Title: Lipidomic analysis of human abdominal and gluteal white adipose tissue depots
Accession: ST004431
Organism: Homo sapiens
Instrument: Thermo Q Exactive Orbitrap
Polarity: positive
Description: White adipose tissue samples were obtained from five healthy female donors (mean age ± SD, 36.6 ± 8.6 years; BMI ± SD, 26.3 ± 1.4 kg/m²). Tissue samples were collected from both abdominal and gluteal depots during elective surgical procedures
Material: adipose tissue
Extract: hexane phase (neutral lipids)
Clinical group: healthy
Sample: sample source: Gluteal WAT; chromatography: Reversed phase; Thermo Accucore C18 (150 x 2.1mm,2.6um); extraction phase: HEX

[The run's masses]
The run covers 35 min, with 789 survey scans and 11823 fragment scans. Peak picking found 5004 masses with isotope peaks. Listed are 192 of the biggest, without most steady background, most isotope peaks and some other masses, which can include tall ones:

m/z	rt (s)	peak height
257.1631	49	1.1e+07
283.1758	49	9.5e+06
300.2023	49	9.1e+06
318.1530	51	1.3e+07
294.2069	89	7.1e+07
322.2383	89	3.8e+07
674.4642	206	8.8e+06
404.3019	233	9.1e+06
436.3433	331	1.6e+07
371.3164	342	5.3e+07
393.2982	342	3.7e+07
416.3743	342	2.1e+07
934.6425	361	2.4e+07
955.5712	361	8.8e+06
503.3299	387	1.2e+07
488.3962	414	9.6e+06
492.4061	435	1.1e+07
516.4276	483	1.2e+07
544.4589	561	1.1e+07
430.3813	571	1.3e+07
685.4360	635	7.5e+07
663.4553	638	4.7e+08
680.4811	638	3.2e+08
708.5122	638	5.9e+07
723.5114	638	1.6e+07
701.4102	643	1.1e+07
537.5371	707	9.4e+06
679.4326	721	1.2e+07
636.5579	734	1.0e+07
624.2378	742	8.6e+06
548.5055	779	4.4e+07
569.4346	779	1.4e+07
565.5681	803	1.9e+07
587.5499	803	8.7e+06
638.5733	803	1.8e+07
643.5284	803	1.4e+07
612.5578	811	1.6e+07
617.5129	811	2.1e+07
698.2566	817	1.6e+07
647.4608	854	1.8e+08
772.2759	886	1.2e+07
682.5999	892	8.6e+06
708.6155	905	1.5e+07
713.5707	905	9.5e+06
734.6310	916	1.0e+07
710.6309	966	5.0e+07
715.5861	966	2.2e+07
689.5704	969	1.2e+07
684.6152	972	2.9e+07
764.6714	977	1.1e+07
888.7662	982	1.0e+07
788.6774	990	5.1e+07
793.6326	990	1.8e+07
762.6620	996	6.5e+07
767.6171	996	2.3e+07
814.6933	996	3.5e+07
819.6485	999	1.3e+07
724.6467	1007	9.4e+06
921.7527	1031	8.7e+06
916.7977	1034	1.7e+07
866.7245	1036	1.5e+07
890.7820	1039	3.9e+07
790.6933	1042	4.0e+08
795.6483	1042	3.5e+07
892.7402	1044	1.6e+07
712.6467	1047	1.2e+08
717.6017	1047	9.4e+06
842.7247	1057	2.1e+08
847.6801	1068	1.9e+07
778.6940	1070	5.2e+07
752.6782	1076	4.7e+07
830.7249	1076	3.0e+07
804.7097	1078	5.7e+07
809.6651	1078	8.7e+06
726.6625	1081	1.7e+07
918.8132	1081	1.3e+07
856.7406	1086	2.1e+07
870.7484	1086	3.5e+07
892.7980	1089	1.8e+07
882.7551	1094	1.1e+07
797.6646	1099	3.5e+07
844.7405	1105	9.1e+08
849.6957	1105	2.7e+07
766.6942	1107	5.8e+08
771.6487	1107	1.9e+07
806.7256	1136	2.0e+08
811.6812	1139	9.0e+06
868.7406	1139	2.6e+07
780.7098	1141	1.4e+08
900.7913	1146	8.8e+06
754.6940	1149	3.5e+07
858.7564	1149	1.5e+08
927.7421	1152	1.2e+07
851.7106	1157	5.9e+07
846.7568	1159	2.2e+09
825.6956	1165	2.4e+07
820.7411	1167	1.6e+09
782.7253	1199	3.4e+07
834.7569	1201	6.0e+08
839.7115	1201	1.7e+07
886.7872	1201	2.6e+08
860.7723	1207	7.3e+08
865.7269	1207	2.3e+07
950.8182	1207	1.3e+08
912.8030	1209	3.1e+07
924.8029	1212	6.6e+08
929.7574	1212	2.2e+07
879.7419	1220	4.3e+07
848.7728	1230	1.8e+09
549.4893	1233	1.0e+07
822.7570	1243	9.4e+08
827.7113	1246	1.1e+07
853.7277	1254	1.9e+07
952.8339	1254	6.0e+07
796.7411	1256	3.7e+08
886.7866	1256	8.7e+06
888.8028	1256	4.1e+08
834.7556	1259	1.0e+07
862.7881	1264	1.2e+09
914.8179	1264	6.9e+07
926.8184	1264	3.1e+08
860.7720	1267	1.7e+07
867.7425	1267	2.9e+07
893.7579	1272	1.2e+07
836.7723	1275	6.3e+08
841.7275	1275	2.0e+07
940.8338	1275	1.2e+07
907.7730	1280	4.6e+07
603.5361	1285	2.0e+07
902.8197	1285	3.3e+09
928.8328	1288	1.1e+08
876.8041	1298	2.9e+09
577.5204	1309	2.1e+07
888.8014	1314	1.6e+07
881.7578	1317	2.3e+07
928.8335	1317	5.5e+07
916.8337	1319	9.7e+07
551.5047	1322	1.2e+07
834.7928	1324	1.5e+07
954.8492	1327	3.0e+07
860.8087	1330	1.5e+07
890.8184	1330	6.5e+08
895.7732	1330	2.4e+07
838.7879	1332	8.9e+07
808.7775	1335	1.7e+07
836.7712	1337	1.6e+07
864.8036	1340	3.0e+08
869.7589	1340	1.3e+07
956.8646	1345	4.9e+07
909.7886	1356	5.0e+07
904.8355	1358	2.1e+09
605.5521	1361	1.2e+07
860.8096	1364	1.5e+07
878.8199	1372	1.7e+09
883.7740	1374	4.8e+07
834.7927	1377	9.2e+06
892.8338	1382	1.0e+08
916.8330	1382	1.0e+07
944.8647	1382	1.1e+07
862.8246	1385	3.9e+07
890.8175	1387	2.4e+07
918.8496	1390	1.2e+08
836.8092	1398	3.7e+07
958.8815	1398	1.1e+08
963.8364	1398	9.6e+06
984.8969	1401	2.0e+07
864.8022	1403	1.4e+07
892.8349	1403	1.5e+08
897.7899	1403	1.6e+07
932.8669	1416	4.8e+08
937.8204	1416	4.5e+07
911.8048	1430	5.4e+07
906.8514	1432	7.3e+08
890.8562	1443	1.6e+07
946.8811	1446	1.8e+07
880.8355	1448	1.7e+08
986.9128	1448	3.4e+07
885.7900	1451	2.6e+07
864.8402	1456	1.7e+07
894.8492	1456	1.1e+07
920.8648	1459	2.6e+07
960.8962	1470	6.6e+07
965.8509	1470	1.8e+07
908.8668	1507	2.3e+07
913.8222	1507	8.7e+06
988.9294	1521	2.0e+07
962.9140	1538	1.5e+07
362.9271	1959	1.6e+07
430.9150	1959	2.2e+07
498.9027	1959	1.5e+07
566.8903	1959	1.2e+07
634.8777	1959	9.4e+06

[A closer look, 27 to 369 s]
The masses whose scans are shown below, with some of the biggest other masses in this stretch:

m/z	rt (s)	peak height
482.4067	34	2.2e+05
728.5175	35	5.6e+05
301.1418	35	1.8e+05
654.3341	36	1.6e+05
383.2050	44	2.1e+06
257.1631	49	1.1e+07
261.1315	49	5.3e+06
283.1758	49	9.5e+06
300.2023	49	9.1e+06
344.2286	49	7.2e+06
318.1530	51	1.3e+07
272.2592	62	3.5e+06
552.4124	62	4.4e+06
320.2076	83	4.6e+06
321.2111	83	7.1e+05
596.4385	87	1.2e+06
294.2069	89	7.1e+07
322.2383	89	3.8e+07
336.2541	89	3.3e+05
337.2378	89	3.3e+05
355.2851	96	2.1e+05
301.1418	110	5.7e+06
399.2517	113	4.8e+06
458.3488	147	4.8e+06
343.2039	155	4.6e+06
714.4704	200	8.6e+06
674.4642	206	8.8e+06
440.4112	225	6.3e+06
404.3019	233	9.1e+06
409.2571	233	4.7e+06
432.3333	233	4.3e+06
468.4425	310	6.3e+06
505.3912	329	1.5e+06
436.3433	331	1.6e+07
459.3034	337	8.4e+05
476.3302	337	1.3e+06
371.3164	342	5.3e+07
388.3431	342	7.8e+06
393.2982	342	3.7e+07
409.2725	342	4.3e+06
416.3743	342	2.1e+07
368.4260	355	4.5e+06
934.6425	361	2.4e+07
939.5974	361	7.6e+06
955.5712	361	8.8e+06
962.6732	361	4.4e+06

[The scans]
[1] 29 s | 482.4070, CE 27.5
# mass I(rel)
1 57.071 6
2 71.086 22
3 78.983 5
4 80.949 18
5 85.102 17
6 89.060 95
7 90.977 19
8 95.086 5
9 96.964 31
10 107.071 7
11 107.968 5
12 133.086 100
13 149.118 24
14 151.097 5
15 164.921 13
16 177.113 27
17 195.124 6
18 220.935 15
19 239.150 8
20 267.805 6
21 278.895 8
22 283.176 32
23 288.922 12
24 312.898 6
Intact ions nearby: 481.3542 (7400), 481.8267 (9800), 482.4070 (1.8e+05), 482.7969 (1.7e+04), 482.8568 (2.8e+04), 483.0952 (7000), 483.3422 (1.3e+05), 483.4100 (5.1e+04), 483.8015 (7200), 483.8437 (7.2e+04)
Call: C25H56NO7+; most likely C25H52O7 as [M+NH4]+. No structure assigned. Confidence 0.89.
Ranked candidates for C25H52O7 [M+NH4]+: CCCCCCCCCCCCCOCCOCCOCCOCCOCCOCCO: 23%; CCCCCCCCCCCC(C)OCCOCCOCCOCCOCCOCCO (in silico): 6%; other: 71%
Peak formulas, by exact mass: 57.071 C4H9+; 71.086 C5H11+; 85.102 C6H13+; 95.086 C7H11+; 107.071 C4H11O3+; 151.097 C6H15O4+; 195.124 C8H19O5+; 239.150 C10H23O6+; 283.176 C12H27O7+ (loss of C13H29N)

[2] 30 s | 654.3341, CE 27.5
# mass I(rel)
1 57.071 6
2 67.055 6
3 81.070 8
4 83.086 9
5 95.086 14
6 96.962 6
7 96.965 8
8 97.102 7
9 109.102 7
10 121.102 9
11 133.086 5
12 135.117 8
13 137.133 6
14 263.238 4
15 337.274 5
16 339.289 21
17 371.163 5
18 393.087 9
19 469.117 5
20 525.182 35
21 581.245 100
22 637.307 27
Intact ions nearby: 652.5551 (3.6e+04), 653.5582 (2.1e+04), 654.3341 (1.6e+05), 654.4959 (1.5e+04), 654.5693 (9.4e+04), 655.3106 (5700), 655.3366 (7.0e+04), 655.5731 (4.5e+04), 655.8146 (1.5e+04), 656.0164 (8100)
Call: Tentative composition C33H54NO8P2+. The call may need more than this one scan. Confidence 0.66.
Ranked candidates for C33H50O8P2 [M+NH4]+: CC(C)(C)c1ccc(OP2(=O)OCC3(CO2)COP(=O)(Oc2ccc(C(C)(C)C)cc2C(C)(C)C)OC3)c(C(C)(C)C)c1: 34%; other: 66%
Peak formulas, by exact mass: 57.071 C4H9+; 67.055 C5H7+; 81.070 C6H9+; 83.086 C6H11+; 95.086 C7H11+; 97.102 C7H13+; 109.102 C8H13+; 263.238 C18H31O+; 525.182 C25H35O8P2+ (loss of C8H19N); 581.245 C29H43O8P2+ (loss of C4H11N); 637.307 C33H51O8P2+ (loss of NH3)

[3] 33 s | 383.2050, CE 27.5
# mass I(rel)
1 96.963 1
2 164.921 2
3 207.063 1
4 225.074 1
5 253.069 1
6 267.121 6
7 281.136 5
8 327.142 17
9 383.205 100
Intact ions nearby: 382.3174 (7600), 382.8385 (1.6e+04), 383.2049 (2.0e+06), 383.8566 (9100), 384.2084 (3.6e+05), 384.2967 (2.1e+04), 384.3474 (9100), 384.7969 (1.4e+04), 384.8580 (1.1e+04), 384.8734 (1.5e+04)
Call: Ion formula C18H32NaO7+; adduct and structure open.

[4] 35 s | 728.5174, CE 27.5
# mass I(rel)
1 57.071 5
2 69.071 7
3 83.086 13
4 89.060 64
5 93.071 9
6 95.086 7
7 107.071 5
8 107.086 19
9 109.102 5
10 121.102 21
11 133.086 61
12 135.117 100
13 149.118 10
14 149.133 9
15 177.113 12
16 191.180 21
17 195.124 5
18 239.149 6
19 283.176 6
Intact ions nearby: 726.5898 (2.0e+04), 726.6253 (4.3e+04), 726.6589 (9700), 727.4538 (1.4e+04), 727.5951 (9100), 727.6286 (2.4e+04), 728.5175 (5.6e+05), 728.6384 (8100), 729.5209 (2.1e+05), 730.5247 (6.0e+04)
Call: Tentative composition C36H74NO13+. The call may need more than this one scan. Confidence 0.81.
Ranked candidates for C36H70O13 [M+NH4]+: CCCCCCCCCC(=O)OCCOCCOCCOCCOCCOCCOCCOCCOCCOCCOC(=O)CCCCC: 12%; CCCCC(CC)C(=O)OCCOCCOCCOCCOCCOCCOCCOCCOCCOCCOC(=O)C(CC)CCCC: 8%; CCCCCCCC(=O)OCCOCCOCCOCCOCCOCCOCCOCCOCCOCCOC(=O)C(CC)CCCC: 4%; other: 76%
Peak formulas, by exact mass: 57.071 C4H9+; 69.071 C5H9+; 83.086 C6H11+; 89.060 C4H9O2+; 93.071 C7H9+; 95.086 C7H11+; 107.071 C4H11O3+; 107.086 C8H11+; 109.102 C8H13+; 133.086 C6H13O3+; 177.113 C8H17O4+; 191.180 C14H23+; 195.124 C8H19O5+; 283.176 C12H27O7+

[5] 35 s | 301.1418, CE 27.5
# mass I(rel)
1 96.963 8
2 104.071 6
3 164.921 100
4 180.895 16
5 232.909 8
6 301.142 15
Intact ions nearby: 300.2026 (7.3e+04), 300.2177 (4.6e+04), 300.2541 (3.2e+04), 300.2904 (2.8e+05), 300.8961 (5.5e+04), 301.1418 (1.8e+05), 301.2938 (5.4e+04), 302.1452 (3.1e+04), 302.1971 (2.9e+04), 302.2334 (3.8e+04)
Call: Ion formula C16H22NaO4+; adduct and structure open. Another ion of the same compound would help confirm this. Some main peaks are unassigned, so the spectrum may be mixed. The spectrum may be mixed.

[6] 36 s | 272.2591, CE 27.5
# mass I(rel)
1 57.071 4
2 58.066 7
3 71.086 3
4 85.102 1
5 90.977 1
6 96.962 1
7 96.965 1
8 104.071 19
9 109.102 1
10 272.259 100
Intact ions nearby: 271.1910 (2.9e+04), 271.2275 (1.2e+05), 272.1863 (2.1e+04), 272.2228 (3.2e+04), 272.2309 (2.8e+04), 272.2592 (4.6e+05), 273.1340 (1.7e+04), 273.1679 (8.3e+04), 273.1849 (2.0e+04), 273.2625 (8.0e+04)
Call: Tentatively 2-(Dodecyldimethylammonio)acetate, CCCCCCCCCCCC[N+](C)(C)CC(=O)[O-] or a related isomer (C16H33NO2, [M+H]+). Confidence 0.70. Likely class: Carboxylic acids and derivatives.
Peak formulas, by exact mass: 57.071 C4H9+; 58.066 C3H8N+; 71.086 C5H11+; 85.102 C6H13+ (loss of C10H21NO2); 104.071 C4H10NO2+ (loss of C12H24); 109.102 C8H13+; 272.259 C16H34NO2+ (precursor)

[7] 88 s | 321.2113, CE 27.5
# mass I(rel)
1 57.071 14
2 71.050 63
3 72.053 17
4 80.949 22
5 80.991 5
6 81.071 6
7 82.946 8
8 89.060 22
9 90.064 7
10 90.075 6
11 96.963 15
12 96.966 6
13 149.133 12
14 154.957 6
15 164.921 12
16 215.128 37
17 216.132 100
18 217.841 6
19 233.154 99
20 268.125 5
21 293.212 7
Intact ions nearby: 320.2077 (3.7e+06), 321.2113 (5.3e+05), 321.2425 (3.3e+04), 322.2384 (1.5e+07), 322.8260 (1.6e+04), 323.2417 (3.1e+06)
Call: Ion formula C15H30NO6+; adduct and structure open. The selected precursor is its M+1 isotope peak.

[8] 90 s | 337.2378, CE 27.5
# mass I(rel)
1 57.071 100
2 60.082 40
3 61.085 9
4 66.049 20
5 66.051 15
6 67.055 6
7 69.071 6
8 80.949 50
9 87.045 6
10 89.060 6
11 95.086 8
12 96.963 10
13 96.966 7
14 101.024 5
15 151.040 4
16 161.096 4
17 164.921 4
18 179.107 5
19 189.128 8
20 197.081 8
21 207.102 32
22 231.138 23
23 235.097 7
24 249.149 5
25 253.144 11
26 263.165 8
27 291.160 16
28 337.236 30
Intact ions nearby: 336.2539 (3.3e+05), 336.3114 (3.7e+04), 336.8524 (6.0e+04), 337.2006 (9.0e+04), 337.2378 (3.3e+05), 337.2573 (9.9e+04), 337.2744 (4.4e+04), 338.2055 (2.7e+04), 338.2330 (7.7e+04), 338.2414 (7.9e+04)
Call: Tentative composition C20H33O4+. The call may need more than this one scan.

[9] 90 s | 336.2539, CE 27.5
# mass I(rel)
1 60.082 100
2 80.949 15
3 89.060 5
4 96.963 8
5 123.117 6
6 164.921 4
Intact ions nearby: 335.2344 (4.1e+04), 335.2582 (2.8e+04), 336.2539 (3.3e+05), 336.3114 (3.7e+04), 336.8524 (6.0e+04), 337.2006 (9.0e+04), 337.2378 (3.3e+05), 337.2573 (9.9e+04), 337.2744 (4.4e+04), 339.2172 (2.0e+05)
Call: Tentative composition C20H34NO3+. Confidence 0.78.
Peak formulas, by exact mass: 60.082 C3H10N+

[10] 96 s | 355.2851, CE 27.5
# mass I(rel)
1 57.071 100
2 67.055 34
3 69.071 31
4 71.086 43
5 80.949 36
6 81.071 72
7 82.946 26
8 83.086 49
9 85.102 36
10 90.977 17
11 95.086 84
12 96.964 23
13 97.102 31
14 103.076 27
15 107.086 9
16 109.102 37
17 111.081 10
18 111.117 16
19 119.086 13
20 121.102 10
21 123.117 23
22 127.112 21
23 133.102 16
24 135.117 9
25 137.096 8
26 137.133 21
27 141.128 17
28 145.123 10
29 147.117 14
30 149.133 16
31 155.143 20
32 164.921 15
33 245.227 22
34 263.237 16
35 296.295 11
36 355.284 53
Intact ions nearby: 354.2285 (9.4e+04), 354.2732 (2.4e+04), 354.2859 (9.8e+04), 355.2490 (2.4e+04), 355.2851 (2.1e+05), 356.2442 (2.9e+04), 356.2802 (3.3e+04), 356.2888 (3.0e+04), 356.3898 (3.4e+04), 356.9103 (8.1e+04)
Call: Fragments with one fitting formula: 155.143 C10H19O+, 145.123 C8H17O2+, 141.128 C9H17O+, 137.096 C9H13O+, 133.102 C10H13+, 127.112 C8H15O+, 119.086 C9H11+, 111.117 C8H15+, 111.081 C7H11O+, 109.102 C8H13+, 107.086 C8H11+, 103.076 C5H11O2+, 97.102 C7H13+, 95.086 C7H11+, 85.102 C6H13+, 83.086 C6H11+, 81.071 C6H9+, 71.086 C5H11+, 69.071 C5H9+. Formula: undetermined. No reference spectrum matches.

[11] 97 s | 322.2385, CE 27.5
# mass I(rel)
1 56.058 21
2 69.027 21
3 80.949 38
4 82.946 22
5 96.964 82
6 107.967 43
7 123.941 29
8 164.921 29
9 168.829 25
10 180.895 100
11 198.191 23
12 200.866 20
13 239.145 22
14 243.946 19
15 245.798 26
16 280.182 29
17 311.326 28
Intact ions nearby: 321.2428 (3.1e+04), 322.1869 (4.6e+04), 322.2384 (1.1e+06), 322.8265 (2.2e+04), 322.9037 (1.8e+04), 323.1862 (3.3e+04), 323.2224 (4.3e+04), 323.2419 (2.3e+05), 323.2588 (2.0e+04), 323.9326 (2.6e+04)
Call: Tentative composition C19H32NO3+. A better scan would help confirm this. Some main peaks are unassigned, so the spectrum may be mixed.

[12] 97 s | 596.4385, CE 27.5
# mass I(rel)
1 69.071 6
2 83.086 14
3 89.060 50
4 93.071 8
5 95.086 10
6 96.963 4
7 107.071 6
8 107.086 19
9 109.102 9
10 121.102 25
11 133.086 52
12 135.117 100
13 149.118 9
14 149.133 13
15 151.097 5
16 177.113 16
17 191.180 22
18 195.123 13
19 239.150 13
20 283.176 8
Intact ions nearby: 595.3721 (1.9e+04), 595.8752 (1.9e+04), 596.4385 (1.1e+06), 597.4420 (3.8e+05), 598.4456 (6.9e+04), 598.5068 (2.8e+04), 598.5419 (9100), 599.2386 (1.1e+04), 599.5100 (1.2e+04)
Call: Tentative composition C30H62NO10+. Confidence 0.52.
Peak formulas, by exact mass: 69.071 C5H9+; 83.086 C6H11+; 89.060 C4H9O2+; 93.071 C7H9+; 95.086 C7H11+; 107.071 C4H11O3+; 107.086 C8H11+; 109.102 C8H13+; 133.086 C6H13O3+; 151.097 C6H15O4+; 177.113 C8H17O4+; 191.180 C14H23+; 195.123 C8H19O5+; 239.150 C10H23O6+; 283.176 C12H27O7+

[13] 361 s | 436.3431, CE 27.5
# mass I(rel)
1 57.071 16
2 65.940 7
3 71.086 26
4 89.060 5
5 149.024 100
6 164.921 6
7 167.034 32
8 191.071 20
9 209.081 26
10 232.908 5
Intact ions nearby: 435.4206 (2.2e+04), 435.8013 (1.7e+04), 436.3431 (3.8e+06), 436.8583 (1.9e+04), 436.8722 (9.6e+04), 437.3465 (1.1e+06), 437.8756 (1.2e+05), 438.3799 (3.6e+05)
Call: Tentatively Diisononyl phthalate, CC(C)CCCCCCOC(=O)c1ccccc1C(=O)OCCCCCCC(C)C or a related isomer (C26H42O4, [M+NH4]+). Confidence 0.68. Likely class: Benzene and substituted derivatives.
Ranked candidates for C26H42O4 [M+NH4]+: Diisononyl phthalate, CC(C)CCCCCCOC(=O)c1ccccc1C(=O)OCCCCCCC(C)C: 27%; 3-O-pentadecyl 1-O-propyl benzene-1,3-dicarboxylate, CCCCCCCCCCCCCCCOC(=O)c1cccc(C(=O)OCCC)c1: 3%; Dinonyl phthalate, CCCCCCCCCOC(=O)c1ccccc1C(=O)OCCCCCCCCC: 3%; Octyl decyl phthalate, CCCCCCCCCCOC(=O)c1ccccc1C(=O)OCCCCCCCC: 3%; other: 64%
Peak formulas, by exact mass: 57.071 C4H9+; 71.086 C5H11+; 149.024 C8H5O3+; 167.034 C8H7O4+; 191.071 C11H11O3+; 209.081 C11H13O4+

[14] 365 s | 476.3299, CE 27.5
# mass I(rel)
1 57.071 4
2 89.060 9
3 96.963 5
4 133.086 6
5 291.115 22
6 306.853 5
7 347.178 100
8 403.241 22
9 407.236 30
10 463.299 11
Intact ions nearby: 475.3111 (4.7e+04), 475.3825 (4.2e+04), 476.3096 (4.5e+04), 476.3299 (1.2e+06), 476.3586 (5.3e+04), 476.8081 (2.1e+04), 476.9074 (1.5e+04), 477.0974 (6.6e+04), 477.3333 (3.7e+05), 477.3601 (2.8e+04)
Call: Tentatively bis(2,4-ditert-butylphenyl) hydrogen phosphite, CC(C)(C)c1ccc(OP(O)Oc2ccc(C(C)(C)C)cc2C(C)(C)C)c(C(C)(C)C)c1 (C28H43O3P, [M+NH4]+). Confidence 0.56. Likely class: Benzene and substituted derivatives.
Ranked candidates for C28H43O3P [M+NH4]+: bis(2,4-ditert-butylphenyl) hydrogen phosphite, CC(C)(C)c1ccc(OP(O)Oc2ccc(C(C)(C)C)cc2C(C)(C)C)c(C(C)(C)C)c1: 56%; other: 44%
Peak formulas, by exact mass: 57.071 C4H9+; 291.115 C16H20O3P+ (loss of C12H27N); 347.178 C20H28O3P+ (loss of C8H19N); 403.241 C24H36O3P+ (loss of C4H11N)

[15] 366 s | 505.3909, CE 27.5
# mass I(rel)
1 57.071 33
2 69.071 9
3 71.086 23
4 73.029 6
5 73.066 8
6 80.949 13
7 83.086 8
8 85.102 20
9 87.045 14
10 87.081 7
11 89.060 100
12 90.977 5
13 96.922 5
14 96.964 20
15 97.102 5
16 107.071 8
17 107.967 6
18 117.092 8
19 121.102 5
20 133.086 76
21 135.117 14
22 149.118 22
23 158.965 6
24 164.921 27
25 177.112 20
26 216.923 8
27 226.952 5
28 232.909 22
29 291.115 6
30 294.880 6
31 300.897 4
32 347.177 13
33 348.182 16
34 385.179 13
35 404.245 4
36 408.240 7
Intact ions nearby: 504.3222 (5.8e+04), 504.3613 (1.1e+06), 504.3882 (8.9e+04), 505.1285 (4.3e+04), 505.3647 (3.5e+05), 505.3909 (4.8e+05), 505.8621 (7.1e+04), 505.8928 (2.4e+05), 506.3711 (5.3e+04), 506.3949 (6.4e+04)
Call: Fragments with one fitting formula: 133.086 C6H13O3+, 117.092 C6H13O2+, 107.071 C4H11O3+, 89.060 C4H9O2+, 87.081 C5H11O+, 87.045 C4H7O2+, 85.102 C6H13+, 83.086 C6H11+, 73.066 C4H9O+, 73.029 C3H5O2+, 71.086 C5H11+, 69.071 C5H9+. Commonly read as 133.086 (polyethylene glycol unit), 89.060 (polyethylene glycol unit), though other structures fit. Formula: undetermined. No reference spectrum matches.

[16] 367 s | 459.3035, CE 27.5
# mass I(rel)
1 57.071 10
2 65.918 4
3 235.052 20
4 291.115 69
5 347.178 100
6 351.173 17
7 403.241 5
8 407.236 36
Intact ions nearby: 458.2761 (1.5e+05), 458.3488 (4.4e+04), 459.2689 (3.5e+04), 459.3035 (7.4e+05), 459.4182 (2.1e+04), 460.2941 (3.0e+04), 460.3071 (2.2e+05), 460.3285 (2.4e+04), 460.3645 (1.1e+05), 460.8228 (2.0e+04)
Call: Comes out with scan 14, and together they fit one molecule, C28H43O3P, as [M+NH4]+ there and [M+H]+ here. Tentatively bis(2,4-ditert-butylphenyl) hydrogen phosphite, CC(C)(C)c1ccc(OP(O)Oc2ccc(C(C)(C)C)cc2C(C)(C)C)c(C(C)(C)C)c1 (C28H43O3P, [M+H]+). Confidence 0.60. Likely class: Benzene and substituted derivatives.
Ranked candidates for C28H43O3P [M+H]+: bis(2,4-ditert-butylphenyl) hydrogen phosphite, CC(C)(C)c1ccc(OP(O)Oc2ccc(C(C)(C)C)cc2C(C)(C)C)c(C(C)(C)C)c1: 60%; other: 40%
Peak formulas, by exact mass: 57.071 C4H9+; 235.052 C12H12O3P+; 291.115 C16H20O3P+ (loss of C12H24); 347.178 C20H28O3P+ (loss of C8H16); 403.241 C24H36O3P+ (loss of C4H8)

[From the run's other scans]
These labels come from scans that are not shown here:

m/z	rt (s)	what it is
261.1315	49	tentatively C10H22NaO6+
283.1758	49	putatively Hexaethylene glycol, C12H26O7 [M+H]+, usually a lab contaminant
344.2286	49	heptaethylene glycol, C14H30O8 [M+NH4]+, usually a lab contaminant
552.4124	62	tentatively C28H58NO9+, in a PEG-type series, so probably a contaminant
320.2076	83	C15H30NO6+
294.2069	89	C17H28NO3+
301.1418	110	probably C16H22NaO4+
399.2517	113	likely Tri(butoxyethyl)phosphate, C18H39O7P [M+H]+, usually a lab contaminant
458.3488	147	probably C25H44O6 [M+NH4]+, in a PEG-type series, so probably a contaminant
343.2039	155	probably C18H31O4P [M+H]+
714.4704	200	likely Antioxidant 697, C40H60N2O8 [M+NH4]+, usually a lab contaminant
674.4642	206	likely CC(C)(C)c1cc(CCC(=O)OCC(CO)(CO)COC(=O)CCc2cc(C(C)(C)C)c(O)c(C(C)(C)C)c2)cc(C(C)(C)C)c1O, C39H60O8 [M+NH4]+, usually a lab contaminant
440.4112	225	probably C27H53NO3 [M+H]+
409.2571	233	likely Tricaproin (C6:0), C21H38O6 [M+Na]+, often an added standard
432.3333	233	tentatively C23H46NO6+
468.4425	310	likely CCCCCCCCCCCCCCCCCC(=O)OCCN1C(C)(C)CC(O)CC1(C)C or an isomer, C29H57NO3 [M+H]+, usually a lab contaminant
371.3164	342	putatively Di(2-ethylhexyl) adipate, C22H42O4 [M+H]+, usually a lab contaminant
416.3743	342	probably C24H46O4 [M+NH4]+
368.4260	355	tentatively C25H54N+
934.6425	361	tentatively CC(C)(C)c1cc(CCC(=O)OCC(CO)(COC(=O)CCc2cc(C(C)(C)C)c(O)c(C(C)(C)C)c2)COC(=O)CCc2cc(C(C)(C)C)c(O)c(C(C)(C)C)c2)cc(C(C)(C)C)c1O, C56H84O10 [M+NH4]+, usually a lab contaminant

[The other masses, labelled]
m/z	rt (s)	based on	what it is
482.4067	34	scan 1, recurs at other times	probably C25H52O7 [M+NH4]+ (perhaps background, or a peak's tail)
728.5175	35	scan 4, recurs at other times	tentatively C36H74NO13+ (perhaps background, or a peak's tail)
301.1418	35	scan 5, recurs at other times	probably C16H22NaO4+ (the spectrum may be mixed) (perhaps background, or a peak's tail)
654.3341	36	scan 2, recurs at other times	tentatively C33H54NO8P2+ (perhaps background, or a peak's tail)
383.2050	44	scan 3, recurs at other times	probably C18H32NaO7+ (perhaps background, or a peak's tail)
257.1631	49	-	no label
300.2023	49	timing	probably [M+NH4]+ of the molecule that gives 283.1758 (putatively Hexaethylene glycol), usually a lab contaminant
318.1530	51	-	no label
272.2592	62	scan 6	tentatively 2-(Dodecyldimethylammonio)acetate or an isomer, C16H33NO2 [M+H]+, usually a lab contaminant
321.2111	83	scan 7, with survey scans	probably an isotope peak of 320.2076
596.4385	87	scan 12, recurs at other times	tentatively C30H62NO10+ (perhaps background, or a peak's tail)
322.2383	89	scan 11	tentatively C19H32NO3+ (the spectrum may be mixed)
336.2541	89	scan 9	tentatively C20H34NO3+
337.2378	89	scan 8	tentatively C20H33O4+
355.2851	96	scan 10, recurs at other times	no label (perhaps background, or a peak's tail)
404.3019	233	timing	probably [M+NH4]+ of the molecule that gives 409.2571 (likely Tricaproin (C6:0)), often an added standard
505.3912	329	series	probably a PEG-type polymer or detergent, one of a series with steps of C2H4O
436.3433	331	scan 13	tentatively Diisononyl phthalate or an isomer, C26H42O4 [M+NH4]+, usually a lab contaminant
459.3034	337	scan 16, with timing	probably [M+H]+ of the molecule that gives 476.3302 (C28H43O3P), usually a lab contaminant
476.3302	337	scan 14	tentatively bis(2,4-ditert-butylphenyl) hydrogen phosphite, C28H43O3P [M+NH4]+, usually a lab contaminant
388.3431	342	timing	probably [M+NH4]+ of the molecule that gives 371.3164 (putatively Di(2-ethylhexyl) adipate), usually a lab contaminant
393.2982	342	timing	probably [M+Na]+ of the molecule that gives 371.3164 (putatively Di(2-ethylhexyl) adipate), usually a lab contaminant
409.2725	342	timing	probably [M+K]+ of the molecule that gives 371.3164 (putatively Di(2-ethylhexyl) adipate), usually a lab contaminant
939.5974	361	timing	probably [M+Na]+ of the molecule that gives 934.6425 (C56H84O10), usually a lab contaminant
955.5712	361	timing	probably [M+K]+ of the molecule that gives 934.6425 (C56H84O10), usually a lab contaminant
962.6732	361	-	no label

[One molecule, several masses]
- At 49 s, 2 masses probably come from one molecule, putatively Hexaethylene glycol (C12H26O7), usually a lab contaminant: 283.1758 [M+H]+ and 300.2023 [M+NH4]+.
- At 233 s, 2 masses probably come from one molecule, likely Tricaproin (C6:0) (C21H38O6), often an added standard: 409.2571 [M+Na]+ and 404.3019 [M+NH4]+.
- At 337 s, 2 masses probably come from one molecule, tentatively bis(2,4-ditert-butylphenyl) hydrogen phosphite (C28H43O3P), usually a lab contaminant: 476.3302 [M+NH4]+ and 459.3034 [M+H]+.
- At 342 s, 4 masses probably come from one molecule, putatively Di(2-ethylhexyl) adipate (C22H42O4), usually a lab contaminant: 371.3164 [M+H]+, 393.2982 [M+Na]+, 388.3431 [M+NH4]+ and 409.2725 [M+K]+.
- At 361 s, 3 masses probably come from one molecule, tentatively CC(C)(C)c1cc(CCC(=O)OCC(CO)(COC(=O)CCc2cc(C(C)(C)C)c(O)c(C(C)(C)C)c2)COC(=O)CCc2cc(C(C)(C)C)c(O)c(C(C)(C)C)c2)cc(C(C)(C)C)c1O (C56H84O10), usually a lab contaminant: 934.6425 [M+NH4]+, 939.5974 [M+Na]+ and 955.5712 [M+K]+.